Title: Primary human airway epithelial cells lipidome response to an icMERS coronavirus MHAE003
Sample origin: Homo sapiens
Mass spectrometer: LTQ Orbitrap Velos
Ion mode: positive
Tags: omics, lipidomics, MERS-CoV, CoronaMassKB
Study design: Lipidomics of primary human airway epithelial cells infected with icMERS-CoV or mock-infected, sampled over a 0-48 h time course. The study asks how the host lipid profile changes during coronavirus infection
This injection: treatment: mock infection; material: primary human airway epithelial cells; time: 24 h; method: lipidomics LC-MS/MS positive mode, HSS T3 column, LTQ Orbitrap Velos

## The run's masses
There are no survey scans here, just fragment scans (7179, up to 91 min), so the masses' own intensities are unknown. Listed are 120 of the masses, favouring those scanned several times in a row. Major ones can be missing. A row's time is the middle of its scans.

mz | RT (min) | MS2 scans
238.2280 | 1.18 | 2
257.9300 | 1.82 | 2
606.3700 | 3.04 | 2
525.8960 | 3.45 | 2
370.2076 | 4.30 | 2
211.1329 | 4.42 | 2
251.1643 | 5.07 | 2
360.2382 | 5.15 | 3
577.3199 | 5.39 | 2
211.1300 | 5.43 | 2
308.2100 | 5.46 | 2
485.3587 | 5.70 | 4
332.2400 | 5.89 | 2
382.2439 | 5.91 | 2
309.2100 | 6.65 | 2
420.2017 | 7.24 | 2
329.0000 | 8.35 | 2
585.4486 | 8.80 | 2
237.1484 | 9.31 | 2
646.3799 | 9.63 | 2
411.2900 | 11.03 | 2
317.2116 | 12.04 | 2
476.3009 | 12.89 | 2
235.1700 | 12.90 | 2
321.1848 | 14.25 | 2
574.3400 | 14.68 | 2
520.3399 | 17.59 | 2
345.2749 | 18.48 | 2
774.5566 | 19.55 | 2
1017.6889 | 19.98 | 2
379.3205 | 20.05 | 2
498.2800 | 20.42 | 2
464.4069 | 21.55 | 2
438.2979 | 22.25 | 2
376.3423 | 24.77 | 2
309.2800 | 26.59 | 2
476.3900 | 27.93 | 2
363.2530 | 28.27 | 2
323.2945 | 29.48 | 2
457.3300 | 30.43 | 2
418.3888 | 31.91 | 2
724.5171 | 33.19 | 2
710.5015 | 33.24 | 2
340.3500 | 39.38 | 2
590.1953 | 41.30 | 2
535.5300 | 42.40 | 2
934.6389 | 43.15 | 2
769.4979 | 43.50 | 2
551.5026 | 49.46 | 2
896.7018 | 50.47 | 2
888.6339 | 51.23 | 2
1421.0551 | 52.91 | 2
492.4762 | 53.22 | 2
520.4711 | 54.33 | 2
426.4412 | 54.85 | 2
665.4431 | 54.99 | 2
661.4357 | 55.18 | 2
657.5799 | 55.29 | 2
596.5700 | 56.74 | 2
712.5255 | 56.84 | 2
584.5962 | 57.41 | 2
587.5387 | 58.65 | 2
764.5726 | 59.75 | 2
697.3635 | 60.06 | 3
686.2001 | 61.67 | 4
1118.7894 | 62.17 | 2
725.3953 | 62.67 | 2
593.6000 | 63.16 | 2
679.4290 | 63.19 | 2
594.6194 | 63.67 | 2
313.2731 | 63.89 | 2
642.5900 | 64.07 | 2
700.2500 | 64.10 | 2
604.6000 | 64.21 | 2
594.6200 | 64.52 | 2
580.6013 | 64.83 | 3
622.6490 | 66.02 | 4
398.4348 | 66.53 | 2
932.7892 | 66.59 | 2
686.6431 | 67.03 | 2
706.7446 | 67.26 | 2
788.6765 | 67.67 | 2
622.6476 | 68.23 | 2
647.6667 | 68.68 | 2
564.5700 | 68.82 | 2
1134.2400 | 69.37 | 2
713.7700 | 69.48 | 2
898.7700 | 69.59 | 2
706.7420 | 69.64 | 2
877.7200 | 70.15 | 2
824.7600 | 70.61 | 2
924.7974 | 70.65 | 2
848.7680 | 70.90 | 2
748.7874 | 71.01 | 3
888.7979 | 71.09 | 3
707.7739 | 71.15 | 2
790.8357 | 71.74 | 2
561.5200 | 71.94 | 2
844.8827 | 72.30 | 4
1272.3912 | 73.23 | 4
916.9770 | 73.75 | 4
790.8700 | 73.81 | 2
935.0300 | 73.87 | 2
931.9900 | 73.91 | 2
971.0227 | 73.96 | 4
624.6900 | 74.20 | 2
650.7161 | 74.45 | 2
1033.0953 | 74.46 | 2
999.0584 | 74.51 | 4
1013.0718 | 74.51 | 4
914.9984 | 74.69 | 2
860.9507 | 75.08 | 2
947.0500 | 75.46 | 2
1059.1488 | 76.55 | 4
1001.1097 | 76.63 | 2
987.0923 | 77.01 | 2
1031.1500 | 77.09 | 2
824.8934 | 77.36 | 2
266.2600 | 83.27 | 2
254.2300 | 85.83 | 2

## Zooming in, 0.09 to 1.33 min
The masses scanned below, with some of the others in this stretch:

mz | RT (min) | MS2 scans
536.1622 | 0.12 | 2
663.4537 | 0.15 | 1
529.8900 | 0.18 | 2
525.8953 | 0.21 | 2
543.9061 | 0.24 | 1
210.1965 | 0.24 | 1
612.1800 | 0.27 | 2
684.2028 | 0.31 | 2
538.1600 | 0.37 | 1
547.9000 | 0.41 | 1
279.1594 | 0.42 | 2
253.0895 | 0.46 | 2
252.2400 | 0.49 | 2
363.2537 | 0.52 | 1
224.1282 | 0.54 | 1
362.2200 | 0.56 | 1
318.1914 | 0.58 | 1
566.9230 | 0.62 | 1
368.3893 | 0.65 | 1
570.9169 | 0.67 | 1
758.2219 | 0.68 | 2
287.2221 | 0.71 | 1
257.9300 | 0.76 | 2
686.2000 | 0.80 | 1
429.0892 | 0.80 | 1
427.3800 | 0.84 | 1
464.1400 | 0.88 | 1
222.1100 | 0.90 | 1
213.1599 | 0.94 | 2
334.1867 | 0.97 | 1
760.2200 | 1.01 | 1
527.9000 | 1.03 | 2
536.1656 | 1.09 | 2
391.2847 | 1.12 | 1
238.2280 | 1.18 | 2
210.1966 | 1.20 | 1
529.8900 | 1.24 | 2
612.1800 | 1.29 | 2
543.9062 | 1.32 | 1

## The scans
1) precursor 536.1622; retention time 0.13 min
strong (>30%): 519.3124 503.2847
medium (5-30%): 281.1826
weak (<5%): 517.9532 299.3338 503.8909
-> Tentative composition C26H26F4N3O3S+. A better scan would help confirm this. Some main peaks are unassigned, so the spectrum may be mixed.

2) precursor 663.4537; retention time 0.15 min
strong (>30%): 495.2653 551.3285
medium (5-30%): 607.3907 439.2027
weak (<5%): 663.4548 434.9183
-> [M+H]+ of C42H63O4P, probably Tris(2,4-di-tert-butylphenyl)phosphate, CC(C)(C)c1ccc(OP(=O)(Oc2ccc(C(C)(C)C)cc2C(C)(C)C)Oc2ccc(C(C)(C)C)cc2C(C)(C)C)c(C(C)(C)C)c1. Estimated probability 0.80. Likely class: Organic phosphoric acids and derivatives.
Peak assignments: 663.4548 C42H64O4P+ precursor; 607.3907 C38H56O4P+; 551.3285 C34H48O4P+; 495.2653 C30H40O4P+; 439.2027 C26H32O4P+
Structure candidates for C42H63O4P [M+H]+, most likely first: Tris(2,4-di-tert-butylphenyl)phosphate, CC(C)(C)c1ccc(OP(=O)(Oc2ccc(C(C)(C)C)cc2C(C)(C)C)Oc2ccc(C(C)(C)C)cc2C(C)(C)C)c(C(C)(C)C)c1 0.80; tris(3,5-ditert-butylphenyl) phosphate, CC(C)(C)c1cc(OP(=O)(Oc2cc(C(C)(C)C)cc(C(C)(C)C)c2)Oc2cc(C(C)(C)C)cc(C(C)(C)C)c2)cc(C(C)(C)C)c1 0.04; something else 0.16

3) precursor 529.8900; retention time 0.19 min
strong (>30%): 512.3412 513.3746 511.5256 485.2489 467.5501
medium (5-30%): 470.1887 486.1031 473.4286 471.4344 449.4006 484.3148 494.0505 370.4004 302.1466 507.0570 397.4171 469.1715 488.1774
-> Reads as inorganic or metal-containing ion. A better scan would help confirm this. Estimated probability 0.78.

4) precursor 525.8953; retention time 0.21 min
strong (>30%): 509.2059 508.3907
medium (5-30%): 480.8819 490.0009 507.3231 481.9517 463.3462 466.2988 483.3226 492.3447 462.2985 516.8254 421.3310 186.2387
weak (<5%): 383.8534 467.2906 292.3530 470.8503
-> Reads as inorganic or metal-containing ion. A better scan would help confirm this. Estimated probability 0.78.

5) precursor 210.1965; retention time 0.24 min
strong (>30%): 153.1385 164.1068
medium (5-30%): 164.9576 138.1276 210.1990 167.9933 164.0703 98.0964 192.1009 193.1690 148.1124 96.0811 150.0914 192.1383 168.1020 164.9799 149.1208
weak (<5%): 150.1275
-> Likely formula C12H23N3 ([M+H]+, ion C12H24N3+). A better scan would help confirm this. Estimated probability 0.79.
Peak assignments: 193.1690 C12H21N2+; 153.1385 C9H17N2+; 150.1275 C10H16N+; 138.1276 C9H16N+; 98.0964 C6H12N+; 96.0811 C6H10N+

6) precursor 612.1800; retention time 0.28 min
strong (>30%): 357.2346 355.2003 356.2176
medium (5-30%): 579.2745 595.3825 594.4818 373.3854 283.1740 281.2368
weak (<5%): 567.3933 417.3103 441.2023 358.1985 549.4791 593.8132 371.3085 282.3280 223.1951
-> Reads as siloxane background ion. A better scan would help confirm this. Estimated probability 0.90.

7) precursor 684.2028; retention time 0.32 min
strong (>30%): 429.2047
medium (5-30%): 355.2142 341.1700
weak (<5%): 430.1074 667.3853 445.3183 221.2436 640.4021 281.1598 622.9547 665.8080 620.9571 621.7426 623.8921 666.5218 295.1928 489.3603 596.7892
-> Reads as siloxane background ion. A better scan would help confirm this. Estimated probability 0.93.

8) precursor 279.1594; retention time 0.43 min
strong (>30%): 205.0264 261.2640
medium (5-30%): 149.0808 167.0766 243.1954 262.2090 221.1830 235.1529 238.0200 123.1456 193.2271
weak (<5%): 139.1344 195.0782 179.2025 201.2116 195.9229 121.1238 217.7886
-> Tentative composition C16H23O4+. A better scan would help confirm this. Some main peaks are unassigned, so the spectrum may be mixed.

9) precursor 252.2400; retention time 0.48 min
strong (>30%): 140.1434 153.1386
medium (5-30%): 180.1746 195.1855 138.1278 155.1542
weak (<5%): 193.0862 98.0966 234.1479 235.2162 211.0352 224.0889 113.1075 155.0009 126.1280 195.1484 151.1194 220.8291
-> Likely formula C15H29N3 ([M+H]+, ion C15H30N3+). Estimated probability 0.76.
Peak assignments: 195.1855 C12H23N2+; 180.1746 C12H22N+; 155.1542 C9H19N2+; 153.1386 C9H17N2+; 140.1434 C9H18N+; 138.1278 C9H16N+

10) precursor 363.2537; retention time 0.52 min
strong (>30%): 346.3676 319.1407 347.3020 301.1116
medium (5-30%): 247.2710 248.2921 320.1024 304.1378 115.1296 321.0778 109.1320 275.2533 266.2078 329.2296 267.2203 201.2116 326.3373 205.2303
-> Tentative composition C22H35O4+. A better scan would help confirm this. Some main peaks are unassigned, so the spectrum may be mixed.

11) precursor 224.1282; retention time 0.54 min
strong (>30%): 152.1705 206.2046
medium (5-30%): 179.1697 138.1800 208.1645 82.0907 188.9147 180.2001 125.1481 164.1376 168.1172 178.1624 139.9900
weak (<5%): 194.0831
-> Tentative composition C12H18NO3+. A better scan would help confirm this. Some main peaks are unassigned, so the spectrum may be mixed.

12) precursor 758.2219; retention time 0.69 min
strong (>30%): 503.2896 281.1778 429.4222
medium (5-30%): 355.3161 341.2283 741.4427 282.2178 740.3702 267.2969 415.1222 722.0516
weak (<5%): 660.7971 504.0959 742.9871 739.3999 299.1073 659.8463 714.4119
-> Reads as siloxane background ion. A better scan would help confirm this. Estimated probability 0.93.

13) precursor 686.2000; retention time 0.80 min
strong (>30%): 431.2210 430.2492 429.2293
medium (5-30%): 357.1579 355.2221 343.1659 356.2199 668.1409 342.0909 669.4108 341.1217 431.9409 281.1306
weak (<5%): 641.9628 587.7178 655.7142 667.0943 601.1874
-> Reads as siloxane background ion. A better scan would help confirm this. Estimated probability 0.93.

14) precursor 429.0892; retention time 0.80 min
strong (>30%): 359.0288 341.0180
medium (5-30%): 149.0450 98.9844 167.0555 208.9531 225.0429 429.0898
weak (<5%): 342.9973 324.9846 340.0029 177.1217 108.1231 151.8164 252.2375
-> Reads as siloxane background ion. Estimated probability 0.95.

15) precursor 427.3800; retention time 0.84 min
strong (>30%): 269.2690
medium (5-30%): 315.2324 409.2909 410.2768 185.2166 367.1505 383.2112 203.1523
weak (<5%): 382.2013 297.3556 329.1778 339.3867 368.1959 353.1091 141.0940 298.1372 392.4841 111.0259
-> Tentative composition C26H51O4+. A better scan would help confirm this.

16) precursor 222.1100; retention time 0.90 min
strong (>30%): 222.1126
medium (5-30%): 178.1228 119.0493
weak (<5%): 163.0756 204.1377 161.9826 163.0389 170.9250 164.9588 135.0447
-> Likely formula C12H15NO3 ([M+H]+, ion C12H16NO3+). Estimated probability 0.87.
Peak assignments: 222.1126 C12H16NO3+ precursor; 178.1228 C11H16NO+; 163.0756 C10H11O2+; 163.0389 C9H7O3+; 119.0493 C8H7O+

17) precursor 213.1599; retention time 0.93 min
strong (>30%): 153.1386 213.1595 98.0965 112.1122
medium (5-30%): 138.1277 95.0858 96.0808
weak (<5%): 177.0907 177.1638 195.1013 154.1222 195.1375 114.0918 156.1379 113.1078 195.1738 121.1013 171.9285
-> Likely formula C11H20N2O2 ([M+H]+, ion C11H21N2O2+). Estimated probability 0.89.
Peak assignments: 213.1595 C11H21N2O2+ precursor; 153.1386 C9H17N2+; 138.1277 C9H16N+; 112.1122 C7H14N+; 98.0965 C6H12N+; 96.0808 C6H10N+; 95.0858 C7H11+

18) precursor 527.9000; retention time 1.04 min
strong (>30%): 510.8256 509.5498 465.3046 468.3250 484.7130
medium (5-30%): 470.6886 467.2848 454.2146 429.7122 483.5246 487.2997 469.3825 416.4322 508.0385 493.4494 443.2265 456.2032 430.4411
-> Reads as inorganic or metal-containing ion. A better scan would help confirm this. Estimated probability 0.78.

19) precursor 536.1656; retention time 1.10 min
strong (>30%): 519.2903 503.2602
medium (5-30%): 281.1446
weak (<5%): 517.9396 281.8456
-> Reads as siloxane background ion. A better scan would help confirm this. Estimated probability 0.93.

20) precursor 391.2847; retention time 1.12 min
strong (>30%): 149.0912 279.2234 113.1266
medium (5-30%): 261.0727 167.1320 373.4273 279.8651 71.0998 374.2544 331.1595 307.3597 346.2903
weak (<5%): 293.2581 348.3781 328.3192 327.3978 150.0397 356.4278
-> Tentative composition C24H39O4+. A better scan would help confirm this. Some main peaks are unassigned, so the spectrum may be mixed.

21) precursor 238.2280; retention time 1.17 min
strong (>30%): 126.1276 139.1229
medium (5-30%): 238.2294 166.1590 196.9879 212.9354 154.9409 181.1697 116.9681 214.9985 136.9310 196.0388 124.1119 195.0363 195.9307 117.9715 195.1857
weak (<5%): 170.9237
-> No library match. Candidate ion formulas, none certain: C14H28N3+, score 0.10. By mass alone: 166.1590 C11H20N+, 139.1229 C8H15N2+, 126.1276 C8H16N+, 124.1119 C8H14N+.

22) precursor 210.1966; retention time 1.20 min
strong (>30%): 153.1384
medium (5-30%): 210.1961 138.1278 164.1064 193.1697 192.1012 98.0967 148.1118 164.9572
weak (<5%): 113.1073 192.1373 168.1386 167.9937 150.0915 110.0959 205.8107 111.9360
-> Likely formula C12H23N3 ([M+H]+, ion C12H24N3+). Estimated probability 0.83.
Peak assignments: 210.1961 C12H24N3+ precursor; 193.1697 C12H21N2+; 153.1384 C9H17N2+; 138.1278 C9H16N+; 113.1073 C6H13N2+; 98.0967 C6H12N+

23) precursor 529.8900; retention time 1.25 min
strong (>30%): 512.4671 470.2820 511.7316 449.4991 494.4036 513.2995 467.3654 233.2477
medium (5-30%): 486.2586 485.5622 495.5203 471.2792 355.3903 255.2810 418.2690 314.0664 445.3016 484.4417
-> Reads as inorganic or metal-containing ion. A better scan would help confirm this. Estimated probability 0.78.

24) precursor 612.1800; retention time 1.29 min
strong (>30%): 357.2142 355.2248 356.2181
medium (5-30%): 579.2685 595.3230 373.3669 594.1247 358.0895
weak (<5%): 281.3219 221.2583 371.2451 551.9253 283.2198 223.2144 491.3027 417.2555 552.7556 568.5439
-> Reads as siloxane background ion. A better scan would help confirm this. Estimated probability 0.76.

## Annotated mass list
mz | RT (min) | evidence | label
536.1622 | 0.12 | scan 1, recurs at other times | tentatively C26H26F4N3O3S+ (the spectrum may be mixed) (perhaps background, or a peak's tail)
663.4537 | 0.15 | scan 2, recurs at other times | likely Tris(2,4-di-tert-butylphenyl)phosphate, C42H63O4P [M+H]+, usually a lab contaminant (perhaps background, or a peak's tail)
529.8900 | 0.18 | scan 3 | probably an inorganic or metal-containing ion
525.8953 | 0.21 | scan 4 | probably an inorganic or metal-containing ion
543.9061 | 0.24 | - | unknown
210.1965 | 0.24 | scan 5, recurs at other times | probably C12H23N3 [M+H]+ (perhaps background, or a peak's tail)
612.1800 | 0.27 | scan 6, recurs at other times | probably a siloxane background ion (perhaps background, or a peak's tail)
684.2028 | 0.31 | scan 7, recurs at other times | probably a siloxane background ion (perhaps background, or a peak's tail)
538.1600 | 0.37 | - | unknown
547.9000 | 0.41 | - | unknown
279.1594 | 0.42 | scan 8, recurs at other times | tentatively C16H23O4+ (the spectrum may be mixed) (perhaps background, or a peak's tail)
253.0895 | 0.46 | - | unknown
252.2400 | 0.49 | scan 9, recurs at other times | probably C15H29N3 [M+H]+ (perhaps background, or a peak's tail)
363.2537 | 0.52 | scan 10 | tentatively C22H35O4+ (the spectrum may be mixed)
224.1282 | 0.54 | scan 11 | tentatively C12H18NO3+ (the spectrum may be mixed)
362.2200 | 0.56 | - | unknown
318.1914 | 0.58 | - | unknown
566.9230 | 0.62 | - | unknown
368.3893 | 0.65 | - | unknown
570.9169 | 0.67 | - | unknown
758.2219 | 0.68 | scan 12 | probably a siloxane background ion
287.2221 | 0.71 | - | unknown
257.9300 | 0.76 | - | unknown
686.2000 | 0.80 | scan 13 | probably a siloxane background ion
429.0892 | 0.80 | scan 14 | probably a siloxane background ion
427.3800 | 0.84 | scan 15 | tentatively C26H51O4+
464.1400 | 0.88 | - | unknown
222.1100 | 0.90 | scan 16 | probably C12H15NO3 [M+H]+
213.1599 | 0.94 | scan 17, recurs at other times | probably C11H20N2O2 [M+H]+ (perhaps background, or a peak's tail)
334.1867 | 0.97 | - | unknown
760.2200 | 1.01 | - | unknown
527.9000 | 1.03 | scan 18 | probably an inorganic or metal-containing ion
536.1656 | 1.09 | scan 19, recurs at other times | probably a siloxane background ion (perhaps background, or a peak's tail)
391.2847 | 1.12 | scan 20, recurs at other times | tentatively C24H39O4+ (the spectrum may be mixed) (perhaps background, or a peak's tail)
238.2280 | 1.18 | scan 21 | unknown
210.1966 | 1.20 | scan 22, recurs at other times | probably C12H23N3 [M+H]+ (perhaps background, or a peak's tail)
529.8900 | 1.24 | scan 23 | probably an inorganic or metal-containing ion
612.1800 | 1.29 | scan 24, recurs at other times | probably a siloxane background ion (perhaps background, or a peak's tail)
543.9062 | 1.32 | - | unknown